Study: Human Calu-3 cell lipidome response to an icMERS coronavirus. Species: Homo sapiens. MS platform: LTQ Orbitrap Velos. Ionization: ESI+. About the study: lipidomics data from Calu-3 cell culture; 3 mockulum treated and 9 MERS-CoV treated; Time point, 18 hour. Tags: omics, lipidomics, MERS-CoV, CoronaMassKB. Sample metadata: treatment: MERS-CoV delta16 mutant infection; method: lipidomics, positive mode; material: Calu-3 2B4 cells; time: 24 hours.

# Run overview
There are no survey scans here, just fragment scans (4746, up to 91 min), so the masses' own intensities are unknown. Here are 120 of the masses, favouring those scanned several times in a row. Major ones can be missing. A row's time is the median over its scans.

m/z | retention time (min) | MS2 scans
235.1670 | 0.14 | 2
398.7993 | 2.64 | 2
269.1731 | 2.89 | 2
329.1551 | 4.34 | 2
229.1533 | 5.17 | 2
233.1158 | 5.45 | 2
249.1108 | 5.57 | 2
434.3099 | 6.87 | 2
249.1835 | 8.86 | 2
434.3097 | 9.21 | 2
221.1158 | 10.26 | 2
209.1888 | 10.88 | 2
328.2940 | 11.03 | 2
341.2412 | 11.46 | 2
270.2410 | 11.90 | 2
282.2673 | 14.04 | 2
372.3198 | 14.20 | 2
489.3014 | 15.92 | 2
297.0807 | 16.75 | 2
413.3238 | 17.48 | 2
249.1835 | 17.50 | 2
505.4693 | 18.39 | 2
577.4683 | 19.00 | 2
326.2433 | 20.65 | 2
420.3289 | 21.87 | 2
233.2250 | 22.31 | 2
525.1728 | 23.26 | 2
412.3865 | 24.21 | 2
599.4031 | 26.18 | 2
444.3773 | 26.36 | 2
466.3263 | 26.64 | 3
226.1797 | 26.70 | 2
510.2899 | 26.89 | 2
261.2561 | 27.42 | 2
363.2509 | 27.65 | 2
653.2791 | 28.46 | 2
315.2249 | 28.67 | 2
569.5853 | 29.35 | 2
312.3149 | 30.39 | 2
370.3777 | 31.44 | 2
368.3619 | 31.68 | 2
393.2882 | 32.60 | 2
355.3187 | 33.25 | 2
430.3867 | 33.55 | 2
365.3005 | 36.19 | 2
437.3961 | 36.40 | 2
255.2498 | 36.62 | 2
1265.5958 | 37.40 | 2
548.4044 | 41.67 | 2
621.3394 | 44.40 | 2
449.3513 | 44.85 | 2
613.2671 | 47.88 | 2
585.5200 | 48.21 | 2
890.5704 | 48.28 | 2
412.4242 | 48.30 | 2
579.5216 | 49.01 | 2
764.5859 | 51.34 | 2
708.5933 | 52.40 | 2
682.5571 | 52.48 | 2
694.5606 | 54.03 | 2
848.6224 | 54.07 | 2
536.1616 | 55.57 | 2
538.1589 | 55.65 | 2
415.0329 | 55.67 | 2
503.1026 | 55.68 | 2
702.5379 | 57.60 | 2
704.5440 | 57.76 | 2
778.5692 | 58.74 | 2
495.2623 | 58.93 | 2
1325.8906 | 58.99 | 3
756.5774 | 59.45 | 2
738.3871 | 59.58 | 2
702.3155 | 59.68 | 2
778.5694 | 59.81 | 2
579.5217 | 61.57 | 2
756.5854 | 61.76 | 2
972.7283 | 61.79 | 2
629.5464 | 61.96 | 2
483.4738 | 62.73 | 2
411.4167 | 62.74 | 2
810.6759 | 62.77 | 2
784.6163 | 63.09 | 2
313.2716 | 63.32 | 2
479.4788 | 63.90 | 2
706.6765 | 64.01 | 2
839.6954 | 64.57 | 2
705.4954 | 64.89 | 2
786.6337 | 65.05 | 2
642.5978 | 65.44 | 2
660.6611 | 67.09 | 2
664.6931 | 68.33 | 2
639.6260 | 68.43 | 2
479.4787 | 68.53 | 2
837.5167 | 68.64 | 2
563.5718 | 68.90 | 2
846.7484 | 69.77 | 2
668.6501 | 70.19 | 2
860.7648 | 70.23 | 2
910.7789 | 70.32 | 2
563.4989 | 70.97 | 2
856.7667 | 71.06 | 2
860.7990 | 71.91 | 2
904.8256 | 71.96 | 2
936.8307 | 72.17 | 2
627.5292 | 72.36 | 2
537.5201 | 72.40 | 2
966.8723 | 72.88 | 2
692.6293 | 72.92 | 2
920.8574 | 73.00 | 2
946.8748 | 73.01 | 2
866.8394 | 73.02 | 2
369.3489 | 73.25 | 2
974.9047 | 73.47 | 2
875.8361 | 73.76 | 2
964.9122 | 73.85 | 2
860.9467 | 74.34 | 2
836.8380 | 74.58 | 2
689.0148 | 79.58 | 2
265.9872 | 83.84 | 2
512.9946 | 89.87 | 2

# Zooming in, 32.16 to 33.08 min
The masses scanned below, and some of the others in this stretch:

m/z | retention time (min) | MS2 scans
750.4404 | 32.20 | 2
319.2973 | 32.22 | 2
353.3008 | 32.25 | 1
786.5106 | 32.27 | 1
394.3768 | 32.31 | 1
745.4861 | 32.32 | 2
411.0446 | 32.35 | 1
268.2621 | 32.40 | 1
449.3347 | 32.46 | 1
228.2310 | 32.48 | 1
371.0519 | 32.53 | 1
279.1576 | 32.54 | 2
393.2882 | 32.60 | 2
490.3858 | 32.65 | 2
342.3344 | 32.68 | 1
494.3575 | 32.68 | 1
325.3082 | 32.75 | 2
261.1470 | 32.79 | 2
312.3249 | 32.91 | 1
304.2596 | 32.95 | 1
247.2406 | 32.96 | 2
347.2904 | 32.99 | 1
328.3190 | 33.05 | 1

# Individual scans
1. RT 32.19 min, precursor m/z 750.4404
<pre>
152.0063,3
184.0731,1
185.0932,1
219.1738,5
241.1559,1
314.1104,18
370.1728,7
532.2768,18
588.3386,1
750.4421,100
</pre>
C44H61N3NaO6+; most likely C44H61N3O6 as [M+Na]+. No structure assigned.
Ranked candidates for C44H61N3O6 [M+Na]+:
  24% CC(C)(C)c1cc(Cn2c(=O)n(Cc3cc(C(C)(C)C)c(O)c(C(C)(C)C)c3)c(=O)n(Cc3cc(C(C)(C)C)c(O)c(C(C)(C)C)c3)c2=O)ccc1O
  3% CCCCc1cc(O)ccc1Cn1c(=O)n(Cc2cc(CCCC)c(O)c(CCCC)c2)c(=O)n(Cc2cc(CCCC)c(O)c(CCCC)c2)c1=O
  73% none of these
Fragment ions:
  152.0063 C3H3N3NaO3+
  185.0932 C11H14NaO+
  219.1738 C15H23O+
  241.1559 C15H22NaO+
  314.1104 C14H17N3NaO4+
  370.1728 C18H25N3NaO4+
  532.2768 C29H39N3NaO5+
  588.3386 C33H47N3NaO5+
  750.4421 C44H61N3NaO6+ (precursor)

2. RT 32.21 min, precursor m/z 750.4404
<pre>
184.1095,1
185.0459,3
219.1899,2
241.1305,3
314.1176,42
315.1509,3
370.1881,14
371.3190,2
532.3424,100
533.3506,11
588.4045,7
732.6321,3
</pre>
C44H61N3NaO6+; most likely C44H61N3O6 as [M+Na]+. No structure assigned. A better scan would help confirm this.
Ranked candidates for C44H61N3O6 [M+Na]+:
  17% CC(C)(C)c1cc(Cn2c(=O)n(Cc3cc(C(C)(C)C)c(O)c(C(C)(C)C)c3)c(=O)n(Cc3cc(C(C)(C)C)c(O)c(C(C)(C)C)c3)c2=O)ccc1O
  83% none of these
Fragment ions:
  314.1176 C21H16NO2+
  370.1881 C22H25N3NaO+
  532.3424 C34H46NO4+
  588.4045 C38H54NO4+

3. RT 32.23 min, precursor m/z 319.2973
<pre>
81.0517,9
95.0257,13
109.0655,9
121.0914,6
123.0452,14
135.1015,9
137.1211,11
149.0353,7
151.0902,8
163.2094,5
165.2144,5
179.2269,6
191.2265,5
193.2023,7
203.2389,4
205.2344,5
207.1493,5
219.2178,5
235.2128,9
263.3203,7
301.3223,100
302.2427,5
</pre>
Composition C22H39O+; not identified further. A better scan would help confirm this. Some main peaks are unassigned, so the spectrum may be mixed.

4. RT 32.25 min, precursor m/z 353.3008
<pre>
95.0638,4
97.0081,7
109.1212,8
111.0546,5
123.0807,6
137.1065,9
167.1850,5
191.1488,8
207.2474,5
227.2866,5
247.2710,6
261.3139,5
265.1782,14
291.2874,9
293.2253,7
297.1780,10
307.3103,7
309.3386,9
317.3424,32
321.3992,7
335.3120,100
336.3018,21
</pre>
Best ion formula, uncertain: C22H41O3+. A better scan would help confirm this.

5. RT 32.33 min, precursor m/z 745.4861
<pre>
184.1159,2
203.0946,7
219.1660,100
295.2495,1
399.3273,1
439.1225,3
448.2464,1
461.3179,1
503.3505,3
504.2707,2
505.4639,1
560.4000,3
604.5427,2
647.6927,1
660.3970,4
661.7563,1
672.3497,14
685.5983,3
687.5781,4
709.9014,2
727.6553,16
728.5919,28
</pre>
Best ion formula, uncertain: C44H65N4O6+. Another ion of the same compound would help confirm this. Some main peaks are unassigned, so the spectrum may be mixed.

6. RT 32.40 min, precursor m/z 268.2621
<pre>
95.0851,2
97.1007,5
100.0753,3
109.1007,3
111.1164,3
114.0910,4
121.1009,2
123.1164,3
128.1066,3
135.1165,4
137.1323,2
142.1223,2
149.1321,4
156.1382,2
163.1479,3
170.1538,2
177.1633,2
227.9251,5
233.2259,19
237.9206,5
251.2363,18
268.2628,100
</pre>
Best ion formula, uncertain: C17H34NO+.
Fragment ions:
  95.0851 C7H11+
  97.1007 C7H13+
  100.0753 C5H10NO+
  109.1007 C8H13+
  111.1164 C8H15+
  114.0910 C6H12NO+
  121.1009 C9H13+
  123.1164 C9H15+
  128.1066 C7H14NO+
  135.1165 C10H15+
  137.1323 C10H17+
  142.1223 C8H16NO+
  156.1382 C9H18NO+
  170.1538 C10H20NO+ (C7H14 lost)
  233.2259 C17H29+ (H2O + NH3 lost)
  251.2363 C17H31O+ (NH3 lost)
  268.2628 C17H34NO+ (precursor)

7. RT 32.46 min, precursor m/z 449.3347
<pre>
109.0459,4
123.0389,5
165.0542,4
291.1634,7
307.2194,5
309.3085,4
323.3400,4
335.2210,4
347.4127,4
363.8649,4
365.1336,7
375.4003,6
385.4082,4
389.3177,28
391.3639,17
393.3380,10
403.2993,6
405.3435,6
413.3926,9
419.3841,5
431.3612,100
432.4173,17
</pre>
Best ion formula, uncertain: C26H45N2O4+. A better scan would help confirm this.

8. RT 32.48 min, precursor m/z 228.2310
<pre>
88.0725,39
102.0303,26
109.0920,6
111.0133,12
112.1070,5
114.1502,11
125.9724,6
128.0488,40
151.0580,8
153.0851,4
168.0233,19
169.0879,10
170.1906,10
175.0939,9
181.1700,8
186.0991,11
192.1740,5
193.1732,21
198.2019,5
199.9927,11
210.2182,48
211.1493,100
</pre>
By mass alone: 170.1906 C11H24N+.

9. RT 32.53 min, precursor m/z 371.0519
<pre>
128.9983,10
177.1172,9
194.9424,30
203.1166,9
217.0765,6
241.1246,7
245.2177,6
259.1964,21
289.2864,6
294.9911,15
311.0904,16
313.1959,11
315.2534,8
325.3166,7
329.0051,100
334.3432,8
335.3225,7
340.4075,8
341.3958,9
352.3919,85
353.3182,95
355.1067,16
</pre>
Reads as metal adduct ion. A better scan would help confirm this.

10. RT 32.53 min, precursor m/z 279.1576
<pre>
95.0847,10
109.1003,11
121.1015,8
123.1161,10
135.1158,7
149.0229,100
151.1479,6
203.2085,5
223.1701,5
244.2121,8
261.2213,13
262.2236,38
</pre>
C16H23O4+; most likely C16H22O4 as [M+H]+. No structure assigned. Likely class: Benzene and substituted derivatives.
Fragment ions:
  95.0847 C7H11+
  109.1003 C8H13+
  121.1015 C9H13+
  123.1161 C9H15+
  135.1158 C10H15+
  149.0229 C8H5O3+
  151.1479 C11H19+

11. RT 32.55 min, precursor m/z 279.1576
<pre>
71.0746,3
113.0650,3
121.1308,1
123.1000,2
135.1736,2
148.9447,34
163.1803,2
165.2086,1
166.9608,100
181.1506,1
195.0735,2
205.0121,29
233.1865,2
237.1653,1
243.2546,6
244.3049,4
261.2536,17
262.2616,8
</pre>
Composition C16H23O4+; not identified further. A better scan would help confirm this. Some main peaks are unassigned, so the spectrum may be mixed.

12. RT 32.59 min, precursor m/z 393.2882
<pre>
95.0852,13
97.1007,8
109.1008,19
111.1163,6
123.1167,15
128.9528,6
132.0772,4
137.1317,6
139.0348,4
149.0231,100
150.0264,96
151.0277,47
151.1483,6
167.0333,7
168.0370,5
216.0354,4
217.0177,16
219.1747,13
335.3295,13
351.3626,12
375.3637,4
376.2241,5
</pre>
By mass alone: 151.1483 C11H19+, 137.1317 C10H17+, 123.1167 C9H15+, 111.1163 C8H15+, 109.1008 C8H13+, 97.1007 C7H13+, 95.0852 C7H11+.

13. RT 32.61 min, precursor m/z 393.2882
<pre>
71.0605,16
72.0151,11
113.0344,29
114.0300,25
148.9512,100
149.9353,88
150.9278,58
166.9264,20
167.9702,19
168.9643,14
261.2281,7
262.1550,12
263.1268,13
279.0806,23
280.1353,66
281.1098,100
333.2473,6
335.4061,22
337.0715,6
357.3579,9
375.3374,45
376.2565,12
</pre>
By mass alone: 113.0344 C4H5N2O2+, 71.0605 C3H7N2+.

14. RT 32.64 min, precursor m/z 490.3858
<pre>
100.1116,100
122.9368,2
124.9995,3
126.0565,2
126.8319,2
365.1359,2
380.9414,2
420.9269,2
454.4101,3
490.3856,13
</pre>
Best ion formula, uncertain: C30H52NO4+.
Fragment ions:
  100.1116 C6H14N+
  490.3856 C30H52NO4+ (precursor)

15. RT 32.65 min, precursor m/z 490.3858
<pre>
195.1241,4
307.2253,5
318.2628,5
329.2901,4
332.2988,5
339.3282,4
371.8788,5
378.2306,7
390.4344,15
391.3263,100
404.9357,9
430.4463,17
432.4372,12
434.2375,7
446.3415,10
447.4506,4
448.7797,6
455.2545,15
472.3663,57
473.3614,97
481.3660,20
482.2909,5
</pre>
Best ion formula, uncertain: C30H52NO4+.

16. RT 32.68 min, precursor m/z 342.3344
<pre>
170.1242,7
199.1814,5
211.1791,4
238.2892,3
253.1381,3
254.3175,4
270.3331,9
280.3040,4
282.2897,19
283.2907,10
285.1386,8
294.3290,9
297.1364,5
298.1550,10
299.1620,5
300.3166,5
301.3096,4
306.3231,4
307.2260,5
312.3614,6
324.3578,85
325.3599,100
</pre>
Best ion formula, uncertain: C21H44NO2+. Some main peaks are unassigned, so the spectrum may be mixed.

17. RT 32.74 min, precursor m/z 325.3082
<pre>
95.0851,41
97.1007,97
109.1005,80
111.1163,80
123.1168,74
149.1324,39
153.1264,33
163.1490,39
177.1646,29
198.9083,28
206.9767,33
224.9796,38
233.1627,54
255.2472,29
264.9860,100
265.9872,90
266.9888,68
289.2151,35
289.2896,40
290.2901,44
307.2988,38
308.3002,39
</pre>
Composition C21H41O2+; not identified further.

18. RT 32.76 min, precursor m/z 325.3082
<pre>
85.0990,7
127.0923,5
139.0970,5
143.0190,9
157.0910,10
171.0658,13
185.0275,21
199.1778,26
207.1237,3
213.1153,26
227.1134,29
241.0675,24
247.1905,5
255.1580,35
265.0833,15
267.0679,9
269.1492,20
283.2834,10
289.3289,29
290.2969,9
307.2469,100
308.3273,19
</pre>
Composition C21H41O2+; not identified further. A better scan would help confirm this. Some main peaks are unassigned, so the spectrum may be mixed.

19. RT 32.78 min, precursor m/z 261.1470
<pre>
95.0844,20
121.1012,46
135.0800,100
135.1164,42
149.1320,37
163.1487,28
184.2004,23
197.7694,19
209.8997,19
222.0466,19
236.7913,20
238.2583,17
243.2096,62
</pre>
Best ion formula, uncertain: C16H21O3+. A better scan would help confirm this.
Fragment ions:
  95.0844 C7H11+
  121.1012 C9H13+
  135.0800 C9H11O+
  135.1164 C10H15+
  149.1320 C11H17+
  163.1487 C12H19+ (C4H2O3 lost)

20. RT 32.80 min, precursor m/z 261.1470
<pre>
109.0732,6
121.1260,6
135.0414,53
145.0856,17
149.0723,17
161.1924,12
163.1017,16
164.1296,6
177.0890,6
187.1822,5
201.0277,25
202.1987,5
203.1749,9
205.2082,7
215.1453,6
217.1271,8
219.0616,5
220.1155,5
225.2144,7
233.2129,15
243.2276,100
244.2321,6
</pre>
Best ion formula, uncertain: C16H21O3+. A better scan would help confirm this. Some main peaks are unassigned, so the spectrum may be mixed.

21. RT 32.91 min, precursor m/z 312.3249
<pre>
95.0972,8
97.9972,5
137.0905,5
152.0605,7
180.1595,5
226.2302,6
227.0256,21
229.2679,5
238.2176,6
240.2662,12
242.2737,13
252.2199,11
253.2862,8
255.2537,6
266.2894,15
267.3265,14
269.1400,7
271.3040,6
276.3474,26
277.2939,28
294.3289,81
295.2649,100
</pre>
Best ion formula, uncertain: C20H42NO+. A better scan would help confirm this.

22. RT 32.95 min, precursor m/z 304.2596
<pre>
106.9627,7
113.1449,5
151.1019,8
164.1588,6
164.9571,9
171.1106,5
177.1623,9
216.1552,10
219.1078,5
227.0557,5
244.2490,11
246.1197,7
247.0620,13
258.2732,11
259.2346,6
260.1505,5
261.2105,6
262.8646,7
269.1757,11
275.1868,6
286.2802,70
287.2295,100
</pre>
Best ion formula, uncertain: C18H35NNaO+. Another ion of the same compound would help confirm this. Some main peaks are unassigned, so the spectrum may be mixed.

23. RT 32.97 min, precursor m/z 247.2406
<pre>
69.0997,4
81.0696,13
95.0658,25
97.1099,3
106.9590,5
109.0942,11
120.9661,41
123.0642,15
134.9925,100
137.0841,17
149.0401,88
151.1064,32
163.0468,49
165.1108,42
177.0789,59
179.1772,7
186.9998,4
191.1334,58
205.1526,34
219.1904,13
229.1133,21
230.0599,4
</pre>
Composition C18H31+; not identified further. A better scan would help confirm this. Some main peaks are unassigned, so the spectrum may be mixed.

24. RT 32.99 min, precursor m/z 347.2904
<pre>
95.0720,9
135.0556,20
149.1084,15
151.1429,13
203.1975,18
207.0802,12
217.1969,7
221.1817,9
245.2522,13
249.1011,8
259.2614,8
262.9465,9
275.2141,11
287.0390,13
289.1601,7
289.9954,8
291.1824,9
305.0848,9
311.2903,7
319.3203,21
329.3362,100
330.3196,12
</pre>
Best ion formula, uncertain: C21H40NaO2+. Another ion of the same compound would help confirm this. Some main peaks are unassigned, so the spectrum may be mixed.

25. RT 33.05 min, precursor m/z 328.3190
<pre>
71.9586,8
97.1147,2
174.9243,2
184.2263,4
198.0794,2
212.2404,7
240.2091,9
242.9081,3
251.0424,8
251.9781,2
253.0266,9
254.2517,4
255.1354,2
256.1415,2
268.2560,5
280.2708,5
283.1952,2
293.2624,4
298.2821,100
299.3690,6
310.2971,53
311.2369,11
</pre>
Best ion formula, uncertain: C20H42NO2+. Some main peaks are unassigned, so the spectrum may be mixed.

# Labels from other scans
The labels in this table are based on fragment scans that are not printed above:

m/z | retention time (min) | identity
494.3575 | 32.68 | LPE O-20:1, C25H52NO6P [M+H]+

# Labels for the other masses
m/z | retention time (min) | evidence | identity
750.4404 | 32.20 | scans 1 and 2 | probably C44H61N3O6 [M+Na]+
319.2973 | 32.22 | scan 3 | probably C22H39O+ (the spectrum may be mixed)
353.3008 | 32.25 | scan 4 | tentatively C22H41O3+
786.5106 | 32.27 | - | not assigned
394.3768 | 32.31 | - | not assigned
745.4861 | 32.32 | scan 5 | tentatively C44H65N4O6+ (the spectrum may be mixed)
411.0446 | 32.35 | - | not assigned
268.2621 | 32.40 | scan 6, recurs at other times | tentatively C17H34NO+ (perhaps background, or a peak's tail)
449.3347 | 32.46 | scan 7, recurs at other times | tentatively C26H45N2O4+ (perhaps background, or a peak's tail)
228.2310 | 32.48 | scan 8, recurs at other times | not assigned (perhaps background, or a peak's tail)
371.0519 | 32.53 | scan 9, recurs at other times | probably a metal adduct ion (perhaps background, or a peak's tail)
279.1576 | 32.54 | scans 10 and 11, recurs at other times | probably C16H22O4 [M+H]+ (perhaps background, or a peak's tail)
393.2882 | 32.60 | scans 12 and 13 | not assigned
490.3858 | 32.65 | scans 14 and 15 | tentatively C30H52NO4+
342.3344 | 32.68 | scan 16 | tentatively C21H44NO2+ (the spectrum may be mixed)
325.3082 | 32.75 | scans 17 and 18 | probably C21H41O2+
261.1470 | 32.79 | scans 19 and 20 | tentatively C16H21O3+
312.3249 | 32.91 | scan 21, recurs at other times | tentatively C20H42NO+ (perhaps background, or a peak's tail)
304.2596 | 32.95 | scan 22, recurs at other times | tentatively C18H35NNaO+ (the spectrum may be mixed) (perhaps background, or a peak's tail)
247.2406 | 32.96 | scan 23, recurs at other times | probably C18H31+ (the spectrum may be mixed) (perhaps background, or a peak's tail)
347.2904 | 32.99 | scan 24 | tentatively C21H40NaO2+ (the spectrum may be mixed)
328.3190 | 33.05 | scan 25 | tentatively C20H42NO2+ (the spectrum may be mixed)